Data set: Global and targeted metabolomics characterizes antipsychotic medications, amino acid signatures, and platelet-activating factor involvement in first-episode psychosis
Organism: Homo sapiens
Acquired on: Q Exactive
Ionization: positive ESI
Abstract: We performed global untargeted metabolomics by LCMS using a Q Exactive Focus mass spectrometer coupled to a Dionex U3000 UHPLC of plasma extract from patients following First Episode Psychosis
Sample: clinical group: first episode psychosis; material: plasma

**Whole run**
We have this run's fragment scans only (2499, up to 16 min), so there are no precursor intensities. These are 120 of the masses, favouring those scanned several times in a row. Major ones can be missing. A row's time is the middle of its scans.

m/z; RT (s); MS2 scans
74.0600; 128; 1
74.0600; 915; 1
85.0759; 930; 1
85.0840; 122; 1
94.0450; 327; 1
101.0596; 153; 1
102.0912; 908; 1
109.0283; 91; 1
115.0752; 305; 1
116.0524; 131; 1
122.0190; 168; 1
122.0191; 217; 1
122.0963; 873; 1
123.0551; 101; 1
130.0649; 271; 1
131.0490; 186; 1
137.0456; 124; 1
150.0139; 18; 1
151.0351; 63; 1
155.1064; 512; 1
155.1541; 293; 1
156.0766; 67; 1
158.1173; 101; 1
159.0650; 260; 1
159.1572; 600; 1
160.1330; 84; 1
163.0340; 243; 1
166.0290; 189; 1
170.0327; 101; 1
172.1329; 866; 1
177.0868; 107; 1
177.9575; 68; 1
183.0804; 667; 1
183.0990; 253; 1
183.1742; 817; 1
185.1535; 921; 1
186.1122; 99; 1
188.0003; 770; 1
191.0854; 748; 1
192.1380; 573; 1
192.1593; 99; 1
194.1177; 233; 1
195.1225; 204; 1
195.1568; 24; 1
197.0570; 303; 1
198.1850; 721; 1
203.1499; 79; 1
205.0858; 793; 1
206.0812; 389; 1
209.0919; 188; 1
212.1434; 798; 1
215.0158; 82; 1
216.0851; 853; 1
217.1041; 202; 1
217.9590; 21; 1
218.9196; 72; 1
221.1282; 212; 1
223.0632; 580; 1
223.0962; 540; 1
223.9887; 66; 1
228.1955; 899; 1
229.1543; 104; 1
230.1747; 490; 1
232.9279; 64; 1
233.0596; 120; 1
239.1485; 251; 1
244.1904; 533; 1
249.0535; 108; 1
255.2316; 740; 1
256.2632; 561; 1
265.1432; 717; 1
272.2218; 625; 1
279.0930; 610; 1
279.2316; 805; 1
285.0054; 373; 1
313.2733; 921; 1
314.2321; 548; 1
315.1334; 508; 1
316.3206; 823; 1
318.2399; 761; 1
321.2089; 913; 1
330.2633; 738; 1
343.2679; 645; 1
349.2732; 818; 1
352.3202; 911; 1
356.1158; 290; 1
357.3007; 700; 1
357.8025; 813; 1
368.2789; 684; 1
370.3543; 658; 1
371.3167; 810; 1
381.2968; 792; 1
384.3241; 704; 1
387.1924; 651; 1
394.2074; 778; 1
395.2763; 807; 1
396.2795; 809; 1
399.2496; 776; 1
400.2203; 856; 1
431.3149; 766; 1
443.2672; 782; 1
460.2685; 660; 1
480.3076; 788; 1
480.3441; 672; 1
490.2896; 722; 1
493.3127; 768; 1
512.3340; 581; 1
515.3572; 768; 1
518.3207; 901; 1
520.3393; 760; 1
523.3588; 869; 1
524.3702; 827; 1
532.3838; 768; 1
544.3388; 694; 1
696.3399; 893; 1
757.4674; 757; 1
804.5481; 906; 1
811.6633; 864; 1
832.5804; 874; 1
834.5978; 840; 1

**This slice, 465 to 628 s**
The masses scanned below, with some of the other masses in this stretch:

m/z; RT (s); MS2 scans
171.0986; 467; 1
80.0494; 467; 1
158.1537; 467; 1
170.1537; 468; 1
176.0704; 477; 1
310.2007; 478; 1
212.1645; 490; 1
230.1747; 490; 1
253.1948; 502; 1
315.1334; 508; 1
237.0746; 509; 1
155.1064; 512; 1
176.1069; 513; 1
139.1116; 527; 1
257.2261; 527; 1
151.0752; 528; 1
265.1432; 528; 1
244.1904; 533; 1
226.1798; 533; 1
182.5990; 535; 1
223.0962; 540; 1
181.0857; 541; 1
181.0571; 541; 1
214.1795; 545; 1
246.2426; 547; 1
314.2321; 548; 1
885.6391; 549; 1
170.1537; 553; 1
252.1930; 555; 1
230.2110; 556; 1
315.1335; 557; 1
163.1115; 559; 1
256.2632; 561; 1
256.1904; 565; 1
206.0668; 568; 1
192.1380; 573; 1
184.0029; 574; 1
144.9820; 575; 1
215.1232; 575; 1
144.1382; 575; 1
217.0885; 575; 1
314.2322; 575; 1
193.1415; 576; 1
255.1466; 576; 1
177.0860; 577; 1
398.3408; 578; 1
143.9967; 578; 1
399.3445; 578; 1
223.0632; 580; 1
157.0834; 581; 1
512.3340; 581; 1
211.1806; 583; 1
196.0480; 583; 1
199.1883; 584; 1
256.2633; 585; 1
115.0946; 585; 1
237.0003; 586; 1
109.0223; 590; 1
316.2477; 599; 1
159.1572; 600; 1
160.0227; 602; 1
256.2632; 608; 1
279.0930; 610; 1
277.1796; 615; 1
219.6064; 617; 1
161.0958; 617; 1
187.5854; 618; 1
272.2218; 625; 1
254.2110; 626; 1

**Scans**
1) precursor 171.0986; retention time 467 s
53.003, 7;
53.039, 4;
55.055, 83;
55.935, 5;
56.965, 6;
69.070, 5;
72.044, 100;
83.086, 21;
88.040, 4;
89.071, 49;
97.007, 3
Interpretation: Formula: undetermined. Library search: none.

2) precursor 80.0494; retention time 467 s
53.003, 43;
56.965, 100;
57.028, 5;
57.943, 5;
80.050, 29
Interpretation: Ion formula C5H6N+; adduct and structure open. May be an in-source fragment. Much of the strong signal is not assigned to this ion.

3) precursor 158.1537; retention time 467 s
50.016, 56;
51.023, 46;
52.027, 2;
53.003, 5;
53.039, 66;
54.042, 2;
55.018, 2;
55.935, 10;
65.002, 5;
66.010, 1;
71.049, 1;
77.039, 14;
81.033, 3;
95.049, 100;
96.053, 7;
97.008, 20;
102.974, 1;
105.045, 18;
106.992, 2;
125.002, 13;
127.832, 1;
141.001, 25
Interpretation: Ion formula probably C9H20NO+. This spectrum alone may not be enough to confirm it. Much of the strong signal is not assigned to this ion.

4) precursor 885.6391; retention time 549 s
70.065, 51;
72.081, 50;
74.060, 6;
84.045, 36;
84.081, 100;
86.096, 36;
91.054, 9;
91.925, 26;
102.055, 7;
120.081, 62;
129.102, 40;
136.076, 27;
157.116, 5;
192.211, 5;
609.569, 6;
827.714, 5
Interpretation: Small ions: 136.076 C8H10NO+, 129.102 C6H13N2O+, 120.081 C8H10N+, 102.055 C4H8NO2+, 91.054 C7H7+, 86.096 C5H12N+, 84.081 C5H10N+, 84.045 C4H6NO+, 74.060 C3H8NO+, 72.081 C4H10N+, 70.065 C4H8N+. Formula: undetermined. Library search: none.

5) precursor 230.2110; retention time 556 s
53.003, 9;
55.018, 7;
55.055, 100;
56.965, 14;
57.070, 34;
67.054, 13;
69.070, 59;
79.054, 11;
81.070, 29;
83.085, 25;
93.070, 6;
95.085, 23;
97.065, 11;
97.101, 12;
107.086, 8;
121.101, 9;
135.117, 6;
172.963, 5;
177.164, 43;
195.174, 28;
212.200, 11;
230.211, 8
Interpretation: Ion formula C13H28NO2+; adduct and structure open. Confidence 0.99.
Fragment ions: 230.211 precursor; 212.200 C13H26NO+ loss of H2O; 195.174 C13H23O+ loss of H2O + NH3; 177.164 C13H21+ loss of 2 H2O + NH3; 135.117 C10H15+; 121.101 C9H13+; 107.086 C8H11+; 97.101 C7H13+ loss of C6H15NO2; 97.065 C6H9O+; 95.085 C7H11+; 93.070 C7H9+; 83.085 C6H11+ loss of C7H17NO2; 81.070 C6H9+; 79.054 C6H7+; 69.070 C5H9+ loss of C8H19NO2; 67.054 C5H7+; 57.070 C4H9+ loss of C9H19NO2; 55.055 C4H7+ loss of C9H21NO2; 55.018 C3H3O+; 53.003 C3HO+

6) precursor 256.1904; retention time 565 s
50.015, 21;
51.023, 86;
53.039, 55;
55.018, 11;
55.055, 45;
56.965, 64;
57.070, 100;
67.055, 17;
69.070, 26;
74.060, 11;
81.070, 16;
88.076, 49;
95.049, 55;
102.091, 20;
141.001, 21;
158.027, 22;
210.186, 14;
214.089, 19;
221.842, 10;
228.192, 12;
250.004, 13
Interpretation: Ion formula C14H26NO3+; adduct and structure open. Confidence 0.94.
Fragment ions: 210.186 C13H24NO+ loss of CH2O2; 102.091 C5H12NO+ loss of C9H14O2; 95.049 C6H7O+ loss of C8H19NO2; 88.076 C4H10NO+ loss of C10H16O2; 81.070 C6H9+ loss of C8H17NO3; 74.060 C3H8NO+ loss of C11H18O2; 69.070 C5H9+ loss of C9H17NO3; 67.055 C5H7+ loss of C9H19NO3; 57.070 C4H9+ loss of C10H17NO3; 55.055 C4H7+; 55.018 C3H3O+; 53.039 C4H5+; 51.023 C4H3+; 50.015 C4H2+•

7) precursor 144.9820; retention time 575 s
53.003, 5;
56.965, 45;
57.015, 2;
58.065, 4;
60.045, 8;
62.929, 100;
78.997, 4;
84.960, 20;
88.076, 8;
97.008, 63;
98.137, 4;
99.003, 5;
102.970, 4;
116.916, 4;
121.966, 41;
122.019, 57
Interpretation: Likely inorganic or metal-containing ion. A better scan would help confirm this. Confidence 0.78.

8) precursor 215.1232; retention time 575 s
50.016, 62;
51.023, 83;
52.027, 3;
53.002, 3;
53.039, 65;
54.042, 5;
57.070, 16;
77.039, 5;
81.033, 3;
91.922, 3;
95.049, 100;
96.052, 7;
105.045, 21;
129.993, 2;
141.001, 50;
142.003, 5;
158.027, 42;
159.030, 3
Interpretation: Small ions: 95.049 C6H7O+, 57.070 C4H9+, 53.039 C4H5+, 51.023 C4H3+. Formula: undetermined. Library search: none.

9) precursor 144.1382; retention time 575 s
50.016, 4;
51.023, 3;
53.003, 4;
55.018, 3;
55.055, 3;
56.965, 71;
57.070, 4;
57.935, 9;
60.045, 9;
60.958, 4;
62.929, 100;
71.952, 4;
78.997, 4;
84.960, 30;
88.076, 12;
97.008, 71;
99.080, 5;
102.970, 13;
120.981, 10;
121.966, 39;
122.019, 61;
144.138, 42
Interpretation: Ion C8H18NO+, likely [M+H]+ of C8H17NO; structure open. Much of the strong signal is not assigned to this ion.

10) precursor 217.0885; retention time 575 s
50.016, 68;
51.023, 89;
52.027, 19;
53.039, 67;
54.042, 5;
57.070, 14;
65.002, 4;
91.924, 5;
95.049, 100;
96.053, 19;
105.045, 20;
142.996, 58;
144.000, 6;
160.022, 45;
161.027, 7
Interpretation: Small ions: 95.049 C6H7O+, 57.070 C4H9+, 53.039 C4H5+, 51.023 C4H3+. Tentative formulas, best first: C10H17O3S+, score 0.22. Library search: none.

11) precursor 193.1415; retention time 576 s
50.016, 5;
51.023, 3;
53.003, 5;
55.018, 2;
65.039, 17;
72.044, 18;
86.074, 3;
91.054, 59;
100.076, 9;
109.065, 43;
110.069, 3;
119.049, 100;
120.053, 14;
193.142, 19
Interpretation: [M+H]+ of C12H17NO, probably DEET, CCN(CC)C(=O)c1cccc(C)c1. Confidence 0.84. Class: Benzene and substituted derivatives. What was isolated is the M+1 isotope of that ion.

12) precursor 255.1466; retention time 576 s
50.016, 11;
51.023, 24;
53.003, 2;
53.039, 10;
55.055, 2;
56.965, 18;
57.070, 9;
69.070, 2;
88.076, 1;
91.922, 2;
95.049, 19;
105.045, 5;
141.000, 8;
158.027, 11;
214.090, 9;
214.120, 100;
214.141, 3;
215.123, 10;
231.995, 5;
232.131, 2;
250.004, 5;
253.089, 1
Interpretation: Small ions: 95.049 C6H7O+, 57.070 C4H9+, 53.039 C4H5+, 51.023 C4H3+. Formula: undetermined. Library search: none.

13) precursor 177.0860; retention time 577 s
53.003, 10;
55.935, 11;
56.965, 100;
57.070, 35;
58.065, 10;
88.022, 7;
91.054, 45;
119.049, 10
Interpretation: Small ions: 58.065 C3H8N+. Formula: undetermined. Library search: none.

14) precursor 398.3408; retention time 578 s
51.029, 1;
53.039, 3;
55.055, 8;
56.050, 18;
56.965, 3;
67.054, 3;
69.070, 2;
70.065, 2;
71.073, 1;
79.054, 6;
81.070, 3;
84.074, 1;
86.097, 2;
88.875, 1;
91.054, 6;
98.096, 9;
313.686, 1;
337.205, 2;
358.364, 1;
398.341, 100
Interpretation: [M+H]+ of C27H43NO; best candidate, uncertain: Solanidine, CC1CCC2C(C)C3C(CC4C5CC=C6CC(O)CCC6(C)C5CCC43C)N2C1. Confidence 0.54.
Fragment ions: 398.341 precursor; 98.096 C6H12N+; 91.054 C7H7+; 86.097 C5H12N+; 81.070 C6H9+; 79.054 C6H7+; 70.065 C4H8N+; 69.070 C5H9+; 67.054 C5H7+; 56.050 C3H6N+; 55.055 C4H7+; 53.039 C4H5+
Candidates for C27H43NO [M+H]+, with the chance of each: 54% Solanidine, CC1CCC2C(C)C3C(CC4C5CC=C6CC(O)CCC6(C)C5CCC43C)N2C1; 6% CC1CCC2C(C)C3CCC4C(CC5C4CCC4CC(=O)CCC45C)C3CN2C1 (in silico); 4% CC1=C2CC3C(CC=C4CC(O)CCC43C)C2CCC1C(C)C1CCC(C)CN1; 4% CC1CCC2C(C)C3CCC4C5CC=C6CC(O)CCC6(C)C5CCC34CN2C1; 32% other

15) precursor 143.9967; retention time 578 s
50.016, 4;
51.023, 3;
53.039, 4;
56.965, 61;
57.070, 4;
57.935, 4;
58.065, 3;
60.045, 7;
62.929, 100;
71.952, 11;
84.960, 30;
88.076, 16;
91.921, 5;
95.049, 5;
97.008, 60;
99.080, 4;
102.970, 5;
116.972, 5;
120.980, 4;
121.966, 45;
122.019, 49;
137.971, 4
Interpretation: Likely inorganic or metal-containing ion. Confidence 0.80.

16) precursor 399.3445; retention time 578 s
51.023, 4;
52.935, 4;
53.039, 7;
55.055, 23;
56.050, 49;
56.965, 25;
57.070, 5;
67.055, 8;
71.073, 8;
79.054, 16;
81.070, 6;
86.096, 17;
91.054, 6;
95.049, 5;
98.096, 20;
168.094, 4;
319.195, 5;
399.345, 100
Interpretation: [M+H]+ of C27H43NO; best candidate, uncertain: Solanidine, CC1CCC2C(C)C3C(CC4C5CC=C6CC(O)CCC6(C)C5CCC43C)N2C1. What was isolated is the M+1 isotope of that ion. Confidence 0.51.

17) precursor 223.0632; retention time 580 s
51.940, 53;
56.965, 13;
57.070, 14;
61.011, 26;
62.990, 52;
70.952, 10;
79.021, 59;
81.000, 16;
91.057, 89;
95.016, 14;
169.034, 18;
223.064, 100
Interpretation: Losses from the precursor: C6H10O5 to 61.011. Small ions: 57.070 C4H9+. Formula: undetermined. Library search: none.

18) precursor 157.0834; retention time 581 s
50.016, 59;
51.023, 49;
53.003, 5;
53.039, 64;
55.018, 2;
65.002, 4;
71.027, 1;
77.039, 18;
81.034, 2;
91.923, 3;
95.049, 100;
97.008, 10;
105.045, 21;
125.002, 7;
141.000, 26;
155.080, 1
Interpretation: Tentative formulas, best first: C6H14NaO3+, score 0.13. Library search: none.

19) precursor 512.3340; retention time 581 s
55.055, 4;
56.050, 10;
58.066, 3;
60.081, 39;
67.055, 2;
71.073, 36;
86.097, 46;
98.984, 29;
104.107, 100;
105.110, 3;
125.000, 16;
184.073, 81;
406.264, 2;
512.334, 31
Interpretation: A weak lead: LPC 16:0;O, C24H50NO8P, [M+H]+. Confidence 0.81.
Fragment ions: 512.334 precursor; 184.073 C5H15NO4P+; 125.000 C2H6O4P+; 104.107 C5H14NO+; 98.984 H4O4P+; 86.097 C5H12N+; 60.081 C3H10N+; 56.050 C3H6N+

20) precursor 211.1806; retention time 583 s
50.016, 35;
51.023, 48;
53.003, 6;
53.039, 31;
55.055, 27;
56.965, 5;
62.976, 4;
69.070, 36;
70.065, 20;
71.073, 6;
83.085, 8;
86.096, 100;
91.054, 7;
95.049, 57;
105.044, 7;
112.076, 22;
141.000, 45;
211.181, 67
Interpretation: [M+H]+ of C12H22N2O; best candidate, uncertain: N-cyclohexylpiperidine-1-carboxamide, O=C(NC1CCCCC1)N1CCCCC1. A better scan would help confirm this. Confidence 0.65.
Fragment ions: 211.181 precursor; 112.076 C6H10NO+ loss of C6H13N; 95.049 C6H7O+ loss of C6H16N2; 91.054 C7H7+; 86.096 C5H12N+ loss of C7H11NO; 83.085 C6H11+ loss of C6H12N2O; 70.065 C4H8N+ loss of C8H15NO; 69.070 C5H9+ loss of C7H14N2O; 55.055 C4H7+ loss of C8H16N2O; 53.039 C4H5+ loss of C8H18N2O; 53.003 C3HO+ loss of C9H22N2; 51.023 C4H3+ loss of C8H20N2O; 50.016 C4H2+•
Candidates for C12H22N2O [M+H]+, with the chance of each: 65% N-cyclohexylpiperidine-1-carboxamide, O=C(NC1CCCCC1)N1CCCCC1; 35% other

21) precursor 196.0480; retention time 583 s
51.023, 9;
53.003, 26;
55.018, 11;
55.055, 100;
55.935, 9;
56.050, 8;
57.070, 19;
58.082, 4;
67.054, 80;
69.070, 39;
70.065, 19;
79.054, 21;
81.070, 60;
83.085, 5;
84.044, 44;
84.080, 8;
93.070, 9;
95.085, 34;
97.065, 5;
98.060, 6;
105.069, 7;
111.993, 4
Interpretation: Small ions: 84.044 C4H6NO+, 56.050 C3H6N+, 55.018 C3H3O+, 51.023 C4H3+. Formula: undetermined. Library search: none.

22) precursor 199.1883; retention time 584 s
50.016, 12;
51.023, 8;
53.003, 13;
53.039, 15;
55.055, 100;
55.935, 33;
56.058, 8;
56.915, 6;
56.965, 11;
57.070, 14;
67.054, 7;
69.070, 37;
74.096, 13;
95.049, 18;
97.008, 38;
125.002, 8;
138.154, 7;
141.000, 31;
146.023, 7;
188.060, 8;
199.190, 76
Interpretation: Ion C12H24NO+, likely [M+H]+ of C12H23NO; structure open. What was isolated is the M+1 isotope of that ion. Confidence 0.92.

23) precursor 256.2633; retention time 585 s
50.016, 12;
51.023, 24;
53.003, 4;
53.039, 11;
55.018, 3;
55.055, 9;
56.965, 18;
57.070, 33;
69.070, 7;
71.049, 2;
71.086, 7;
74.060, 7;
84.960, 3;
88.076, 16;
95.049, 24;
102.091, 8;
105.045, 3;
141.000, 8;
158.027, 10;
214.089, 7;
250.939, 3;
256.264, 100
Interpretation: Tentatively Palmitamide, CCCCCCCCCCCCCCCC(N)=O or a related isomer (C16H33NO, [M+H]+). Confidence 0.65. Class: Fatty Acyls.
Fragment ions: 256.264 precursor; 102.091 C5H12NO+ loss of C11H22; 88.076 C4H10NO+ loss of C12H24; 74.060 C3H8NO+ loss of C13H26; 71.086 C5H11+ loss of C11H23NO; 71.049 C4H7O+ loss of C12H27N; 69.070 C5H9+ loss of C11H25NO; 57.070 C4H9+ loss of C12H25NO; 55.055 C4H7+; 55.018 C3H3O+; 53.039 C4H5+; 51.023 C4H3+
Candidates for C16H33NO [M+H]+, with the chance of each: 31% Palmitamide, CCCCCCCCCCCCCCCC(N)=O; 69% other

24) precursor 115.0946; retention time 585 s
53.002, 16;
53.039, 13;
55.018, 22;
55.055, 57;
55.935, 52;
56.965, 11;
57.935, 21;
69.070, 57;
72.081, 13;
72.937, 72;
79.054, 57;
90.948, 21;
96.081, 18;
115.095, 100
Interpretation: Ion formula C6H12NO+; adduct and structure open. What was isolated is the M+1 isotope of that ion. Confidence 0.98.

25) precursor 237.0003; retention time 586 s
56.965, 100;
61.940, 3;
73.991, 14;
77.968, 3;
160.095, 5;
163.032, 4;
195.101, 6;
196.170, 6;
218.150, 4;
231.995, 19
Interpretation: Likely calcium adduct ion: CaC8H9N2O2S+. Confidence 0.56.

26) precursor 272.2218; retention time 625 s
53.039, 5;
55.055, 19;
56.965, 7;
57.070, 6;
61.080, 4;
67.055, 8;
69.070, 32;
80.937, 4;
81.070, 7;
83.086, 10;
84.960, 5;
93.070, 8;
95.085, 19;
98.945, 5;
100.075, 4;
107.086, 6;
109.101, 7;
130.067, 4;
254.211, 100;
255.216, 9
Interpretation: Ion formula C15H30NO3+; adduct and structure open. Confidence 1.00.
Fragment ions: 254.211 C15H28NO2+ loss of H2O; 109.101 C8H13+ loss of C7H17NO3; 107.086 C8H11+; 95.085 C7H11+ loss of C8H19NO3; 93.070 C7H9+; 83.086 C6H11+ loss of C9H19NO3; 81.070 C6H9+ loss of C9H21NO3; 69.070 C5H9+; 67.055 C5H7+; 57.070 C4H9+; 55.055 C4H7+; 53.039 C4H5+

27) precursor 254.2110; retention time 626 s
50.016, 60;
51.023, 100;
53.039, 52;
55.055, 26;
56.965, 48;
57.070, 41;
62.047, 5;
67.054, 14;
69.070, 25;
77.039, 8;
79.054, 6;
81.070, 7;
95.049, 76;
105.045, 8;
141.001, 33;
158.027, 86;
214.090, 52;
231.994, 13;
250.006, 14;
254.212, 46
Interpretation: Ion formula C15H28NO2+; adduct and structure open. Another ion of the same compound would help confirm this. Confidence 0.97.
Fragment ions: 254.212 precursor; 95.049 C6H7O+ loss of C9H21NO; 81.070 C6H9+ loss of C9H19NO2; 79.054 C6H7+ loss of C9H21NO2; 77.039 C6H5+; 69.070 C5H9+ loss of C10H19NO2; 67.054 C5H7+ loss of C10H21NO2; 57.070 C4H9+ loss of C11H19NO2; 55.055 C4H7+ loss of C11H21NO2; 53.039 C4H5+; 51.023 C4H3+; 50.016 C4H2+•

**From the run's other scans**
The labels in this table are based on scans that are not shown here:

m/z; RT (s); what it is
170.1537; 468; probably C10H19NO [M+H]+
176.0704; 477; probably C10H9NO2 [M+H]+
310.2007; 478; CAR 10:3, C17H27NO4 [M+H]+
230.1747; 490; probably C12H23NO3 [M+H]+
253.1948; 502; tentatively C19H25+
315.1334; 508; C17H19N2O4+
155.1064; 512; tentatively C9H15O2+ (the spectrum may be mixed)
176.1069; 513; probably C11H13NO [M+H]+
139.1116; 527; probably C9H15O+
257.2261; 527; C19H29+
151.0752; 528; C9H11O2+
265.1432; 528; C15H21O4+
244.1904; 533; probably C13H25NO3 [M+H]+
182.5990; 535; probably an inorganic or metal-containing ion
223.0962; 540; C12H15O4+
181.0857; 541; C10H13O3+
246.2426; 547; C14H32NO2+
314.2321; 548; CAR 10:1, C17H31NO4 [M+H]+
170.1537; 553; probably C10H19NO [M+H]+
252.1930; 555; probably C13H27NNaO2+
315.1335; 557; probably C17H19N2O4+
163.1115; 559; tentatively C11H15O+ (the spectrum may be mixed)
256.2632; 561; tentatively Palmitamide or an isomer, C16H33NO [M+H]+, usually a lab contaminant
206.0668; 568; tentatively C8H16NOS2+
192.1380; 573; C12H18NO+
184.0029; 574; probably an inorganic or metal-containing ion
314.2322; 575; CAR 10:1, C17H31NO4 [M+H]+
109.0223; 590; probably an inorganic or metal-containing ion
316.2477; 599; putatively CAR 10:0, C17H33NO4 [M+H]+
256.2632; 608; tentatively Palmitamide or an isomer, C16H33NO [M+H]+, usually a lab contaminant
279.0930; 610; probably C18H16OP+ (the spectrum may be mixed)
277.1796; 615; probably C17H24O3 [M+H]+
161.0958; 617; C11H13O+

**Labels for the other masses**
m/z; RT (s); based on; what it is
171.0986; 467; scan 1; unknown
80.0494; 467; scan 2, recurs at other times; probably C5H6N+ (the spectrum may be mixed) (perhaps background, or a peak's tail)
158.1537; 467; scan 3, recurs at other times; tentatively C9H20NO+ (the spectrum may be mixed) (perhaps background, or a peak's tail)
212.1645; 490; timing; probably [M+H-H2O]+ of the molecule that gives 230.1747 (C12H23NO3)
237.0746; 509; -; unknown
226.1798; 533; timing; probably [M+H-H2O]+ of the molecule that gives 244.1904 (C13H25NO3)
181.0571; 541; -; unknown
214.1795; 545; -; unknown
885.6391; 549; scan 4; unknown
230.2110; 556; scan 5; C13H28NO2+
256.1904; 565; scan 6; C14H26NO3+
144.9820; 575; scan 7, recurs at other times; probably an inorganic or metal-containing ion (perhaps background, or a peak's tail)
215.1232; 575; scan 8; unknown
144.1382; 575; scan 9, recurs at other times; probably C8H17NO [M+H]+ (the spectrum may be mixed) (perhaps background, or a peak's tail)
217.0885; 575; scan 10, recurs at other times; unknown (perhaps background, or a peak's tail)
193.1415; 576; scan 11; perhaps an isotope peak of C12H18NO+
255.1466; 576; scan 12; unknown
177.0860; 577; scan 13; unknown
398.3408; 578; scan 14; tentatively Solanidine, C27H43NO [M+H]+
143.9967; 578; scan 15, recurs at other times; probably an inorganic or metal-containing ion (perhaps background, or a peak's tail)
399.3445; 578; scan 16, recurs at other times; perhaps an isotope peak of C27H44NO+ (perhaps background, or a peak's tail)
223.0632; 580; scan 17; unknown
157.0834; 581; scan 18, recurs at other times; unknown (perhaps background, or a peak's tail)
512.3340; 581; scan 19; tentatively LPC 16:0;O, C24H50NO8P [M+H]+
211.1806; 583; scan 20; tentatively N-cyclohexylpiperidine-1-carboxamide, C12H22N2O [M+H]+, usually a lab contaminant
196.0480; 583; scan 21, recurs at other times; unknown (perhaps background, or a peak's tail)
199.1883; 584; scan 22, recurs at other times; perhaps an isotope peak of C12H24NO+ (perhaps background, or a peak's tail)
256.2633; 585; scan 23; tentatively Palmitamide or an isomer, C16H33NO [M+H]+, usually a lab contaminant
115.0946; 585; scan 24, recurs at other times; perhaps an isotope peak of C6H12NO+ (perhaps background, or a peak's tail)
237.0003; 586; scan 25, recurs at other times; probably a calcium adduct ion (perhaps background, or a peak's tail)
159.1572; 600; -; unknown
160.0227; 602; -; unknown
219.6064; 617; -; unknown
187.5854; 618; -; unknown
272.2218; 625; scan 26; C15H30NO3+
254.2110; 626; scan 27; probably C15H28NO2+

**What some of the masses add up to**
- At 490 s, 2 masses probably come from one molecule, C12H23NO3: 230.1747 [M+H]+ and 212.1645 [M+H-H2O]+.
- At 533 s, 2 masses probably come from one molecule, C13H25NO3: 244.1904 [M+H]+ and 226.1798 [M+H-H2O]+.